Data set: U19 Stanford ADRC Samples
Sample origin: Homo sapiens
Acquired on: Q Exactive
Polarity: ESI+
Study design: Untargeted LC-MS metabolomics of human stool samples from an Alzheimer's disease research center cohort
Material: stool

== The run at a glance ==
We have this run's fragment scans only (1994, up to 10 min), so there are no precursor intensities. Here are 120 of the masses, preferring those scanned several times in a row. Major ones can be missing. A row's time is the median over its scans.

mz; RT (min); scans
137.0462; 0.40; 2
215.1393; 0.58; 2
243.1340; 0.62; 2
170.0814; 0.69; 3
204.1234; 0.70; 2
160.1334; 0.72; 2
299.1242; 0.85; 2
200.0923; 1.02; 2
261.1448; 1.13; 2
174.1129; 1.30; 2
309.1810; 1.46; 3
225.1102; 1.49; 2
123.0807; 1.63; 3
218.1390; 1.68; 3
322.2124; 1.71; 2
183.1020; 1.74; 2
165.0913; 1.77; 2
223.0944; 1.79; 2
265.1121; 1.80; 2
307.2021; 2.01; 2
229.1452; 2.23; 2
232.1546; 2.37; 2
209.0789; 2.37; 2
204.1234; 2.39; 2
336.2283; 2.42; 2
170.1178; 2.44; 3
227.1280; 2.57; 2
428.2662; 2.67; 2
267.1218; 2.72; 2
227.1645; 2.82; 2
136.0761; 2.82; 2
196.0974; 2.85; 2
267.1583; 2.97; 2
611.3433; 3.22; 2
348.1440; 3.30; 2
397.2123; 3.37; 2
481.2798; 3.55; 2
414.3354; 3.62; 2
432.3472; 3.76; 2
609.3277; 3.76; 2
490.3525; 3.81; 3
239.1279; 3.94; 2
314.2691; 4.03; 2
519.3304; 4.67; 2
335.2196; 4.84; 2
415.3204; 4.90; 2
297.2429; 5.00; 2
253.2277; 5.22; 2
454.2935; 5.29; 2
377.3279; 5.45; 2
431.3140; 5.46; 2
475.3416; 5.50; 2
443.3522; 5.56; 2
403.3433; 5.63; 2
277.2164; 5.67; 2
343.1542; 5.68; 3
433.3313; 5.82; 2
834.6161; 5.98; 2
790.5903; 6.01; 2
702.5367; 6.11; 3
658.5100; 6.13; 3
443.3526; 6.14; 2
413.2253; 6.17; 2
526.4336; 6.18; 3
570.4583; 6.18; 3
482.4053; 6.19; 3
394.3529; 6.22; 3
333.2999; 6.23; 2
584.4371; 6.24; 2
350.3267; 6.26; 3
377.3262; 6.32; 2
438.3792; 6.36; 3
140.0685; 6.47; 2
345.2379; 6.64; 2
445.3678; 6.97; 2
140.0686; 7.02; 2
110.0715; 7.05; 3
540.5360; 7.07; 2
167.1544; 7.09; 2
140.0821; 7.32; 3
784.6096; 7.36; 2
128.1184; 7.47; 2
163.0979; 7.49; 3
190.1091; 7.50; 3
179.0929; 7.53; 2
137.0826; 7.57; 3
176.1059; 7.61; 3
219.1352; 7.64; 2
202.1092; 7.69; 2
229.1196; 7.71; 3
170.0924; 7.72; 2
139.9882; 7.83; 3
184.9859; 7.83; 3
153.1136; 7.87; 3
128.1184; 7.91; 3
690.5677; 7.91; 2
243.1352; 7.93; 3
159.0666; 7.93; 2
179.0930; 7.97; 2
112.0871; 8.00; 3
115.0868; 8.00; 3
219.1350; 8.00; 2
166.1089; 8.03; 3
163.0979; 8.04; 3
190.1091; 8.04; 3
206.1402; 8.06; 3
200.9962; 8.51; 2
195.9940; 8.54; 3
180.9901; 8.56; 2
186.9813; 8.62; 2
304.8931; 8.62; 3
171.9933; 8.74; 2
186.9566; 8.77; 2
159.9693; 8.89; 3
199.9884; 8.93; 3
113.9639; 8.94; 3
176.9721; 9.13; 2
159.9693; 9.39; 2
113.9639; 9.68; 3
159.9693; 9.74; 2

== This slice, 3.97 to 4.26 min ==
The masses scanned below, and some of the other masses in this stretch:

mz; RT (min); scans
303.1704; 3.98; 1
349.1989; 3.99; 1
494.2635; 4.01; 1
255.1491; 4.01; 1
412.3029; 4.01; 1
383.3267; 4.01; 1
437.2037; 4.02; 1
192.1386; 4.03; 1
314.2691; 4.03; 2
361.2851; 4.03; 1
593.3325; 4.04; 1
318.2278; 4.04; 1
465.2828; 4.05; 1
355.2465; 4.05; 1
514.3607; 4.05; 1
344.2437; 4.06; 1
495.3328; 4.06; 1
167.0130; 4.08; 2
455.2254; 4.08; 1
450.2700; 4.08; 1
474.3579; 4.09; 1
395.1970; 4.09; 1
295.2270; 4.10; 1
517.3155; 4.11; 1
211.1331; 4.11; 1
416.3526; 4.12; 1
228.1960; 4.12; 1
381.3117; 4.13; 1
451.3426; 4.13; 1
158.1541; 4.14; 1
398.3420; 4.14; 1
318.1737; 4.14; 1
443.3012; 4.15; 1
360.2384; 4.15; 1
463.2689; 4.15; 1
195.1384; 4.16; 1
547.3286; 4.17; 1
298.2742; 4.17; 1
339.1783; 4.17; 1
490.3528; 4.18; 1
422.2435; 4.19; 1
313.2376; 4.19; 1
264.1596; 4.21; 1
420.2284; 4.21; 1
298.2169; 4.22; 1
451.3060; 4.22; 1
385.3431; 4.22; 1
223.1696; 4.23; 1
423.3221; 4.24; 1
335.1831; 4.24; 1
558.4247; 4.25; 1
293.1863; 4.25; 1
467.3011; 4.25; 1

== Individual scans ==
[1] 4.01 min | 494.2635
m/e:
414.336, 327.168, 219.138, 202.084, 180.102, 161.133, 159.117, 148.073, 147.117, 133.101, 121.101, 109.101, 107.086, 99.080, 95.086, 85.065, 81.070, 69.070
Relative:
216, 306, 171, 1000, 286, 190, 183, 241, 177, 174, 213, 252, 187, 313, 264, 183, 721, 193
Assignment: Low-mass fragments fit 161.133 C12H17+, 159.117 C12H15+, 147.117 C11H15+, 133.101 C10H13+, 121.101 C9H13+, 109.101 C8H13+, 107.086 C8H11+, 99.080 C6H11O+, 95.086 C7H11+, 85.065 C5H9O+, 81.070 C6H9+, 69.070 C5H9+.

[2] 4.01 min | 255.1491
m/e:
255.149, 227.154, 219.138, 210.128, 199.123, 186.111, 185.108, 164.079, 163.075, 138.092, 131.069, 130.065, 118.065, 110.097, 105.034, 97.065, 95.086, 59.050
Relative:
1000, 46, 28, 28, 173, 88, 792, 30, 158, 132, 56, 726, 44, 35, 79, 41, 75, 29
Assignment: Ion formula C16H19N2O+; adduct and structure open. (p = 0.99).
Fragment ions: m/z 95.086 C7H11+ | m/z 97.065 C6H9O+ | m/z 105.034 C7H5O+ | m/z 110.097 C7H12N+ | m/z 118.065 C8H8N+ | m/z 130.065 C9H8N+ | m/z 138.092 C8H12NO+ | m/z 185.108 C12H13N2+ (C4H6O lost) | m/z 199.123 C13H15N2+ (C3H4O lost) | m/z 227.154 C15H19N2+ (CO lost) | m/z 255.149 C16H19N2O+ (precursor)

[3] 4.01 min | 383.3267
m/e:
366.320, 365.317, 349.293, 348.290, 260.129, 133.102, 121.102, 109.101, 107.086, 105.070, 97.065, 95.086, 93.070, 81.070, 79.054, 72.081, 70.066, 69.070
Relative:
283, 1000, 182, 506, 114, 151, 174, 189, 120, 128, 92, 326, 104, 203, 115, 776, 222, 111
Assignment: C22H43N2O3+; most likely C22H42N2O3 as [M+H]+. No structure assigned. (p = 0.94).
Fragment ions: m/z 69.070 C5H9+ | m/z 70.066 C4H8N+ | m/z 72.081 C4H10N+ | m/z 79.054 C6H7+ | m/z 81.070 C6H9+ | m/z 93.070 C7H9+ | m/z 95.086 C7H11+ | m/z 97.065 C6H9O+ | m/z 105.070 C8H9+ | m/z 107.086 C8H11+ | m/z 109.101 C8H13+ | m/z 121.102 C9H13+ | m/z 133.102 C10H13+ | m/z 348.290 C22H38NO2+ (H2O + NH3 lost) | m/z 365.317 C22H41N2O2+ (H2O lost)

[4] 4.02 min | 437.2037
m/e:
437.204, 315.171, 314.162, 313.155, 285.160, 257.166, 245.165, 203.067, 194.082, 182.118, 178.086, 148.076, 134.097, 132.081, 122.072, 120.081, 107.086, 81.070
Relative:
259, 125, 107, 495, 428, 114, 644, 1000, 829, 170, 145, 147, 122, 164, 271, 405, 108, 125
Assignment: Formula candidates: C20H29N4O7+ 0.57. The first would be C20H28N4O7 as [M+H]+. If C20H29N4O7+: fragments: 315.171 C18H23N2O3+, 313.155 C18H21N2O3+, 285.160 C17H21N2O2+, 257.166 C16H21N2O+, 245.165 C15H21N2O+, 203.067 C7H11N2O5+, 194.082 C10H12NO3+, 182.118 C10H16NO2+, 178.086 C10H12NO2+, 148.076 C9H10NO+, 134.097 C9H12N+, 132.081 C9H10N+, 122.072 C6H8N3+, 120.081 C8H10N+, 107.086 C8H11+, 81.070 C6H9+.

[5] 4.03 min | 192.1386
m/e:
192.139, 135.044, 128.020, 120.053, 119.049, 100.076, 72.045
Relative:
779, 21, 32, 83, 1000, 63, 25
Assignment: Ion formula C12H18NO+; adduct and structure open. (p = 1.00).
Fragment ions: m/z 100.076 C5H10NO+ (C7H8 lost) | m/z 119.049 C8H7O+ (C4H11N lost) | m/z 192.139 C12H18NO+ (precursor)

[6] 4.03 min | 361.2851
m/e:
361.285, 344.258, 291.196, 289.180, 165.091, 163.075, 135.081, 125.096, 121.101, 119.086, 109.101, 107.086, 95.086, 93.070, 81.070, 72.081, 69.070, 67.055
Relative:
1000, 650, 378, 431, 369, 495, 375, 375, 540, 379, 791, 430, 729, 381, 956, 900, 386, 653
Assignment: Tentative composition C22H37N2O2+. (p = 0.59).
Fragment ions: m/z 67.055 C5H7+ | m/z 69.070 C5H9+ | m/z 72.081 C4H10N+ | m/z 81.070 C6H9+ | m/z 93.070 C7H9+ | m/z 95.086 C7H11+ | m/z 107.086 C8H11+ | m/z 109.101 C8H13+ | m/z 119.086 C9H11+ | m/z 121.101 C9H13+ | m/z 125.096 C8H13O+ | m/z 135.081 C9H11O+ | m/z 163.075 C10H11O2+ | m/z 165.091 C10H13O2+ | m/z 344.258 C22H34NO2+ (NH3 lost) | m/z 361.285 C22H37N2O2+ (precursor)

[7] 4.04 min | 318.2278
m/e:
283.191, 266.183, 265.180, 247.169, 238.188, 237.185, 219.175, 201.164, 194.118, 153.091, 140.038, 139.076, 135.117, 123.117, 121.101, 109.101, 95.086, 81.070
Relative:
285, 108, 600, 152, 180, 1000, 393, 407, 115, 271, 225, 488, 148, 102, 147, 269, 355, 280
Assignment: Ion formula C16H32NO5+; adduct and structure open. (p = 1.00).
Fragment ions: m/z 81.070 C6H9+ | m/z 95.086 C7H11+ | m/z 109.101 C8H13+ | m/z 121.101 C9H13+ | m/z 123.117 C9H15+ | m/z 135.117 C10H15+ | m/z 139.076 C8H11O2+ | m/z 153.091 C9H13O2+ | m/z 201.164 C15H21+ | m/z 219.175 C15H23O+ | m/z 237.185 C15H25O2+ | m/z 247.169 C16H23O2+ | m/z 265.180 C16H25O3+ (2 H2O + NH3 lost) | m/z 283.191 C16H27O4+ (H2O + NH3 lost)

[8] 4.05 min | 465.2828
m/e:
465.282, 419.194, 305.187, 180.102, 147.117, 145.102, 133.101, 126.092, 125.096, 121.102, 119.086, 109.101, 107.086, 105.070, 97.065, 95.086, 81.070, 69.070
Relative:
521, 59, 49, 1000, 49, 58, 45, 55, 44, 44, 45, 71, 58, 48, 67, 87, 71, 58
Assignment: Low-mass fragments fit 145.102 C11H13+, 126.092 C7H12NO+, 109.101 C8H13+, 107.086 C8H11+, 97.065 C6H9O+, 95.086 C7H11+, 81.070 C6H9+, 69.070 C5H9+.

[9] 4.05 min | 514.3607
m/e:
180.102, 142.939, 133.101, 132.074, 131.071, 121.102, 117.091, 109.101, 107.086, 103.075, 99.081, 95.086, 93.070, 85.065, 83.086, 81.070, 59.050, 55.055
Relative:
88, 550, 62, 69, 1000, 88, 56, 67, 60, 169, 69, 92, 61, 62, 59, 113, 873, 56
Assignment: Low-mass fragments fit 133.101 C10H13+, 131.071 C6H11O3+, 121.102 C9H13+, 117.091 C6H13O2+, 109.101 C8H13+, 107.086 C8H11+, 103.075 C5H11O2+, 99.081 C6H11O+, 95.086 C7H11+, 93.070 C7H9+, 85.065 C5H9O+, 83.086 C6H11+, 81.070 C6H9+, 59.050 C3H7O+, 55.055 C4H7+.

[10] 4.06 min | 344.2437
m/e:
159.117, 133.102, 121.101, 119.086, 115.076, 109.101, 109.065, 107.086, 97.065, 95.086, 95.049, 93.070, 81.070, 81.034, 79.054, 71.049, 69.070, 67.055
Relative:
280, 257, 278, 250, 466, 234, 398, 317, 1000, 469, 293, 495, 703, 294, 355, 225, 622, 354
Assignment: Ion formula C18H34NO5+; adduct and structure open. (p = 1.00).
Fragment ions: m/z 67.055 C5H7+ | m/z 69.070 C5H9+ | m/z 71.049 C4H7O+ | m/z 79.054 C6H7+ | m/z 81.034 C5H5O+ | m/z 81.070 C6H9+ | m/z 93.070 C7H9+ | m/z 95.049 C6H7O+ | m/z 95.086 C7H11+ | m/z 97.065 C6H9O+ | m/z 107.086 C8H11+ | m/z 109.065 C7H9O+ | m/z 109.101 C8H13+ | m/z 115.076 C6H11O2+ | m/z 119.086 C9H11+ | m/z 121.101 C9H13+ | m/z 133.102 C10H13+ | m/z 159.117 C12H15+

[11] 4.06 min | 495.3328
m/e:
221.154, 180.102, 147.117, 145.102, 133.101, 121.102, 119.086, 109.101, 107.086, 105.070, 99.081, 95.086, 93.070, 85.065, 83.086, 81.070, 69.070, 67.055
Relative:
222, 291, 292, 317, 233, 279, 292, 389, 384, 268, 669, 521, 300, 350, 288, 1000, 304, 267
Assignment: Level 4: C28H46O7 | [M+H]+.
Fragment ions: m/z 67.055 C5H7+ | m/z 69.070 C5H9+ | m/z 81.070 C6H9+ | m/z 83.086 C6H11+ | m/z 85.065 C5H9O+ | m/z 93.070 C7H9+ | m/z 95.086 C7H11+ | m/z 99.081 C6H11O+ | m/z 105.070 C8H9+ | m/z 107.086 C8H11+ | m/z 109.101 C8H13+ | m/z 119.086 C9H11+ | m/z 121.102 C9H13+ | m/z 133.101 C10H13+ | m/z 145.102 C11H13+ | m/z 147.117 C11H15+ | m/z 221.154 C14H21O2+

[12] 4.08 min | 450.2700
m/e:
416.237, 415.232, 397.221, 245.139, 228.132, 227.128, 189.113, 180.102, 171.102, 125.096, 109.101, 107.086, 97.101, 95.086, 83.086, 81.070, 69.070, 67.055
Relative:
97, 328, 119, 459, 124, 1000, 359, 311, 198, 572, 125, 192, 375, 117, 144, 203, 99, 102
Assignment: Ion formula C21H40NO9+; adduct and structure open. (p = 1.00).
Fragment ions: m/z 67.055 C5H7+ | m/z 69.070 C5H9+ | m/z 81.070 C6H9+ | m/z 83.086 C6H11+ | m/z 95.086 C7H11+ | m/z 97.101 C7H13+ | m/z 107.086 C8H11+ | m/z 109.101 C8H13+ | m/z 125.096 C8H13O+ | m/z 171.102 C9H15O3+ | m/z 180.102 C10H14NO2+ | m/z 189.113 C9H17O4+ | m/z 227.128 C12H19O4+ | m/z 245.139 C12H21O5+ | m/z 415.232 C21H35O8+ (H2O + NH3 lost)

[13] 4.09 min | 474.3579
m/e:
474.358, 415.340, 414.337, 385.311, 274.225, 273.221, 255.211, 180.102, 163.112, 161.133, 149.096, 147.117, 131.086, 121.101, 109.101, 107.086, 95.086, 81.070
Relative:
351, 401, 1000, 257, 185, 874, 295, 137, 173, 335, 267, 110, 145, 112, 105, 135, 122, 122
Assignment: Ion formula C29H48NO4+; adduct and structure open. (p = 1.00). Likely class: Steroids and steroid derivatives.
Fragment ions: m/z 81.070 C6H9+ | m/z 95.086 C7H11+ | m/z 107.086 C8H11+ | m/z 109.101 C8H13+ | m/z 121.101 C9H13+ | m/z 131.086 C10H11+ | m/z 147.117 C11H15+ | m/z 149.096 C10H13O+ | m/z 161.133 C12H17+ | m/z 163.112 C11H15O+ | m/z 180.102 C10H14NO2+ | m/z 255.211 C19H27+ | m/z 273.221 C19H29O+ | m/z 385.311 C26H41O2+ (C3H7NO2 lost) | m/z 414.337 C27H44NO2+ (C2H4O2 lost) | m/z 474.358 C29H48NO4+ (precursor)

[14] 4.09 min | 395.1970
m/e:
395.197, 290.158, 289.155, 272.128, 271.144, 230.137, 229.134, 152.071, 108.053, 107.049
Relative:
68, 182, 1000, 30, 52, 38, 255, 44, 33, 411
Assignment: C23H27N2O4+; most likely C23H26N2O4 as [M+H]+. No structure assigned. (p = 0.98).
Fragment ions: m/z 107.049 C7H7O+ | m/z 152.071 C8H10NO2+ | m/z 229.134 C14H17N2O+ | m/z 271.144 C16H19N2O2+ | m/z 289.155 C16H21N2O3+ | m/z 395.197 C23H27N2O4+ (precursor)

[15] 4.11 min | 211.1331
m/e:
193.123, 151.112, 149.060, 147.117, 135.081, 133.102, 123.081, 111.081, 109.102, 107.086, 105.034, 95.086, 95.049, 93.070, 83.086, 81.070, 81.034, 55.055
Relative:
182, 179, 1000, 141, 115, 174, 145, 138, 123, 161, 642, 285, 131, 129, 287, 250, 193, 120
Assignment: Ion formula C12H19O3+; adduct and structure open. (p = 1.00).
Fragment ions: m/z 55.055 C4H7+ | m/z 81.034 C5H5O+ | m/z 81.070 C6H9+ | m/z 83.086 C6H11+ | m/z 93.070 C7H9+ | m/z 95.049 C6H7O+ | m/z 95.086 C7H11+ | m/z 105.034 C7H5O+ | m/z 107.086 C8H11+ | m/z 109.102 C8H13+ | m/z 111.081 C7H11O+ | m/z 123.081 C8H11O+ (C4H8O2 lost) | m/z 133.102 C10H13+ (C2H6O3 lost) | m/z 135.081 C9H11O+ (C3H8O2 lost) | m/z 147.117 C11H15+ (CH2O2 + H2O lost) | m/z 149.060 C9H9O2+ | m/z 151.112 C10H15O+ (C2H4O2 lost) | m/z 193.123 C12H17O2+ (H2O lost)

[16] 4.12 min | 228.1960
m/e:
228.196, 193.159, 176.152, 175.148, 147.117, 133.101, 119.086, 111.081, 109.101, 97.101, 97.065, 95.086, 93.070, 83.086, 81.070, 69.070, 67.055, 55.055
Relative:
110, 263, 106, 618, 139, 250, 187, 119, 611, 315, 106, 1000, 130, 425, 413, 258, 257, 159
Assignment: Ion formula C13H26NO2+; adduct and structure open. (p = 1.00).
Fragment ions: m/z 55.055 C4H7+ | m/z 67.055 C5H7+ | m/z 69.070 C5H9+ | m/z 81.070 C6H9+ | m/z 83.086 C6H11+ | m/z 93.070 C7H9+ | m/z 95.086 C7H11+ | m/z 97.065 C6H9O+ | m/z 97.101 C7H13+ | m/z 109.101 C8H13+ | m/z 111.081 C7H11O+ | m/z 119.086 C9H11+ | m/z 133.101 C10H13+ | m/z 147.117 C11H15+ | m/z 175.148 C13H19+ (2 H2O + NH3 lost) | m/z 193.159 C13H21O+ (H2O + NH3 lost) | m/z 228.196 C13H26NO2+ (precursor)

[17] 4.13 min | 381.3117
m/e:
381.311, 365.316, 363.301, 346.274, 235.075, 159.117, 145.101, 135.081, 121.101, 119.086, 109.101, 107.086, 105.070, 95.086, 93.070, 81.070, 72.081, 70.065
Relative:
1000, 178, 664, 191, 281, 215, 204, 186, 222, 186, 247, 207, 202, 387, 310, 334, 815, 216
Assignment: C22H41N2O3+; most likely C22H40N2O3 as [M+H]+. No structure assigned. (p = 0.71).
Fragment ions: m/z 70.065 C4H8N+ | m/z 72.081 C4H10N+ | m/z 81.070 C6H9+ | m/z 93.070 C7H9+ | m/z 95.086 C7H11+ | m/z 105.070 C8H9+ | m/z 107.086 C8H11+ | m/z 109.101 C8H13+ | m/z 119.086 C9H11+ | m/z 121.101 C9H13+ | m/z 135.081 C9H11O+ | m/z 145.101 C11H13+ | m/z 159.117 C12H15+ | m/z 346.274 C22H36NO2+ (H2O + NH3 lost) | m/z 363.301 C22H39N2O2+ (H2O lost) | m/z 381.311 C22H41N2O3+ (precursor)

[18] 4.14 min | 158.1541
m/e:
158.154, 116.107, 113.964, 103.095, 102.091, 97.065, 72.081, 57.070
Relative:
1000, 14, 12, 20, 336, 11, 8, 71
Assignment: C9H20NO+; most likely C9H19NO as [M+H]+. No structure assigned. (p = 0.97).
Fragment ions: m/z 57.070 C4H9+ | m/z 102.091 C5H12NO+ (C4H8 lost) | m/z 116.107 C6H14NO+ (C3H6 lost) | m/z 158.154 C9H20NO+ (precursor)

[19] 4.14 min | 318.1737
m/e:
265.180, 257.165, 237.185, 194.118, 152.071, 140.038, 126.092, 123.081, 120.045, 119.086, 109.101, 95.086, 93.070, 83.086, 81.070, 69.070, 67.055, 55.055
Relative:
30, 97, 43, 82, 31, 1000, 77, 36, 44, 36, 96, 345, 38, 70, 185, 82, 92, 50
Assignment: Tentative composition C15H28NO4S+. (p = 0.81).
Fragment ions: m/z 55.055 C4H7+ | m/z 67.055 C5H7+ | m/z 69.070 C5H9+ | m/z 81.070 C6H9+ | m/z 83.086 C6H11+ | m/z 95.086 C7H11+ | m/z 109.101 C8H13+ | m/z 120.045 C7H6NO+ | m/z 126.092 C7H12NO+ | m/z 140.038 C3H10NO3S+ | m/z 194.118 C11H16NO2+ | m/z 237.185 C15H25O2+ (H3NO2S lost)

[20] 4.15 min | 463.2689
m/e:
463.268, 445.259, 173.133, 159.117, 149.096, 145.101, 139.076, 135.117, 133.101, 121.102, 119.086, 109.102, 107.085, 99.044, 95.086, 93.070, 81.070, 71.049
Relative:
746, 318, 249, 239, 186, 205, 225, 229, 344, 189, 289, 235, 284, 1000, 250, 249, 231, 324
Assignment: Ion formula C26H39O7+; adduct and structure open. (p = 1.00).
Fragment ions: m/z 71.049 C4H7O+ | m/z 81.070 C6H9+ | m/z 93.070 C7H9+ | m/z 95.086 C7H11+ | m/z 99.044 C5H7O2+ | m/z 107.085 C8H11+ | m/z 109.102 C8H13+ | m/z 119.086 C9H11+ | m/z 121.102 C9H13+ | m/z 133.101 C10H13+ | m/z 135.117 C10H15+ | m/z 139.076 C8H11O2+ | m/z 145.101 C11H13+ | m/z 149.096 C10H13O+ | m/z 159.117 C12H15+ | m/z 173.133 C13H17+ | m/z 445.259 C26H37O6+ (H2O lost) | m/z 463.268 C26H39O7+ (precursor)

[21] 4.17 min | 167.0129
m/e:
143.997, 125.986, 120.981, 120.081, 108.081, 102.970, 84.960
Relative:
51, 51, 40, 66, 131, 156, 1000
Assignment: Reads as inorganic or metal-containing ion. (p = 0.80)

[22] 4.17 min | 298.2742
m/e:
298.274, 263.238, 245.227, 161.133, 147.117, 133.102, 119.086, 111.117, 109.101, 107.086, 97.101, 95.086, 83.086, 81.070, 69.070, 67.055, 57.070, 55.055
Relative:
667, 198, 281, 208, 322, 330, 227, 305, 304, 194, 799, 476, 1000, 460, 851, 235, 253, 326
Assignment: Ion formula C18H36NO2+; adduct and structure open. (p = 1.00).
Fragment ions: m/z 55.055 C4H7+ | m/z 57.070 C4H9+ | m/z 67.055 C5H7+ | m/z 69.070 C5H9+ | m/z 81.070 C6H9+ | m/z 83.086 C6H11+ | m/z 95.086 C7H11+ | m/z 97.101 C7H13+ | m/z 107.086 C8H11+ | m/z 109.101 C8H13+ | m/z 111.117 C8H15+ | m/z 119.086 C9H11+ | m/z 133.102 C10H13+ | m/z 147.117 C11H15+ | m/z 161.133 C12H17+ | m/z 245.227 C18H29+ (2 H2O + NH3 lost) | m/z 263.238 C18H31O+ (H2O + NH3 lost) | m/z 298.274 C18H36NO2+ (precursor)

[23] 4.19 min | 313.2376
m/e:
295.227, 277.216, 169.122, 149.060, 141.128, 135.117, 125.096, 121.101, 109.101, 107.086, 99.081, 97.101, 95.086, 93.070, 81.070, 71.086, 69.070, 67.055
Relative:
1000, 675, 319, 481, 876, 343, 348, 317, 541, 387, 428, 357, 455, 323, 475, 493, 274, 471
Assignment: Ion formula C18H33O4+; adduct and structure open. (p = 1.00).
Fragment ions: m/z 67.055 C5H7+ | m/z 69.070 C5H9+ | m/z 71.086 C5H11+ | m/z 81.070 C6H9+ | m/z 93.070 C7H9+ | m/z 95.086 C7H11+ | m/z 97.101 C7H13+ | m/z 99.081 C6H11O+ | m/z 107.086 C8H11+ | m/z 109.101 C8H13+ | m/z 121.101 C9H13+ | m/z 125.096 C8H13O+ | m/z 135.117 C10H15+ | m/z 141.128 C9H17O+ | m/z 149.060 C9H9O2+ | m/z 169.122 C10H17O2+ | m/z 277.216 C18H29O2+ (2 H2O lost) | m/z 295.227 C18H31O3+ (H2O lost)
Structure candidates for C18H32O4 [M+H]+, most likely first: 0.08 CCCCCC(=O)CCCC(=O)CCCCCCCC(=O)O (in silico) | 0.92 not listed

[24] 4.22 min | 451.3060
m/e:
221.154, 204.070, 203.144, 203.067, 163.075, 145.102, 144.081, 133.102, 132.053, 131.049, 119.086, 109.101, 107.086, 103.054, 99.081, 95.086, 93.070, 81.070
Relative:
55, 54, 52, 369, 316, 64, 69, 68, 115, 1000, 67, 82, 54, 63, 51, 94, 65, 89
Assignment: Low-mass fragments fit 145.102 C11H13+, 144.081 C10H10N+, 133.102 C10H13+, 119.086 C9H11+, 109.101 C8H13+, 107.086 C8H11+, 103.054 C8H7+, 99.081 C6H11O+, 95.086 C7H11+, 93.070 C7H9+, 81.070 C6H9+.

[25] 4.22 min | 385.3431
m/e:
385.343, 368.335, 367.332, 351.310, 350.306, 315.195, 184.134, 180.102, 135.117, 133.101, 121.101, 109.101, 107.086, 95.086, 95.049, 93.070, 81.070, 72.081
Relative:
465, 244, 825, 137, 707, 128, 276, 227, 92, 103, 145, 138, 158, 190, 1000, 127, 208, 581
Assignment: C22H45N2O3+; most likely C22H44N2O3 as [M+H]+. No structure assigned. This scan alone may not settle the call. (p = 0.89).
Fragment ions: m/z 72.081 C4H10N+ | m/z 81.070 C6H9+ | m/z 93.070 C7H9+ | m/z 95.049 C6H7O+ | m/z 95.086 C7H11+ | m/z 107.086 C8H11+ | m/z 109.101 C8H13+ | m/z 121.101 C9H13+ | m/z 133.101 C10H13+ | m/z 135.117 C10H15+ | m/z 180.102 C10H14NO2+ | m/z 184.134 C10H18NO2+ | m/z 350.306 C22H40NO2+ (H2O + NH3 lost) | m/z 367.332 C22H43N2O2+ (H2O lost) | m/z 385.343 C22H45N2O3+ (precursor)

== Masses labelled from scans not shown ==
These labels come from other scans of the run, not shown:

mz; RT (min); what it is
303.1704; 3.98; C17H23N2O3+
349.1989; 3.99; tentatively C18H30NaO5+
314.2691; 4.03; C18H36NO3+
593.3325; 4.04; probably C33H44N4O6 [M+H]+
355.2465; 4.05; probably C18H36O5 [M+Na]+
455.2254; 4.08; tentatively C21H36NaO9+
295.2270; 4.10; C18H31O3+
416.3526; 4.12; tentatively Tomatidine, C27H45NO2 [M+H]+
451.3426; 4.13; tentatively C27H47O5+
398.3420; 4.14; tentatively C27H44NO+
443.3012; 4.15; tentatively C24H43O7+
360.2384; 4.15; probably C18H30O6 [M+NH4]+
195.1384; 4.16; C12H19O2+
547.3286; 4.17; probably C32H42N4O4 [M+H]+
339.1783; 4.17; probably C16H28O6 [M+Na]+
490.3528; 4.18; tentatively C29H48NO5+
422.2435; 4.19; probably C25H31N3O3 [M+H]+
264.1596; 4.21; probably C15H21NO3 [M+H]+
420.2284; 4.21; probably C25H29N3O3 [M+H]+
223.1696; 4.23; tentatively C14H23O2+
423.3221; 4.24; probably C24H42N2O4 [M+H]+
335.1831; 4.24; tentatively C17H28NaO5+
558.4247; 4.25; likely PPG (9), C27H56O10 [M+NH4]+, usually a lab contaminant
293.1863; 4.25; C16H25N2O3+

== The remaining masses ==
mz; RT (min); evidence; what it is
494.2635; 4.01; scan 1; unlabelled
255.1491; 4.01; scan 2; C16H19N2O+
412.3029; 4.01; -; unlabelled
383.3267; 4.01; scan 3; probably C22H42N2O3 [M+H]+
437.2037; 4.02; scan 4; unlabelled
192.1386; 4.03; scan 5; C12H18NO+
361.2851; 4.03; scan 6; tentatively C22H37N2O2+
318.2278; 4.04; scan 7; C16H32NO5+
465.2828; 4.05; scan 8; unlabelled
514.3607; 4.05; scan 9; unlabelled
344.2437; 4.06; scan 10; C18H34NO5+
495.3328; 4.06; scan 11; probably C28H46O7 [M+H]+
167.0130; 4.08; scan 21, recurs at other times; probably an inorganic or metal-containing ion (perhaps background, or a peak's tail)
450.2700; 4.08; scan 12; C21H40NO9+
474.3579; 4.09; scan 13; C29H48NO4+
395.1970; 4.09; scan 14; probably C23H26N2O4 [M+H]+
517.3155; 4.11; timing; probably [M+Na]+ of the molecule that gives 495.3328 (C28H46O7)
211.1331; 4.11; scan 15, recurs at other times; C12H19O3+ (perhaps background, or a peak's tail)
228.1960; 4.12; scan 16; C13H26NO2+
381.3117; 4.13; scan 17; probably C22H40N2O3 [M+H]+
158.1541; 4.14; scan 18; probably C9H19NO [M+H]+
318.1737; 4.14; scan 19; tentatively C15H28NO4S+
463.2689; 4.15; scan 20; C26H39O7+
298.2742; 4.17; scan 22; C18H36NO2+
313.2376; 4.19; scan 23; C18H33O4+
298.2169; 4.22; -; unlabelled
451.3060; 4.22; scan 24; unlabelled
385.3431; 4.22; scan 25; probably C22H44N2O3 [M+H]+
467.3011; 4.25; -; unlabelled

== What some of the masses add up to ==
- At 4.06 min, 2 masses probably come from one molecule, C28H46O7: 495.3328 [M+H]+ and 517.3155 [M+Na]+.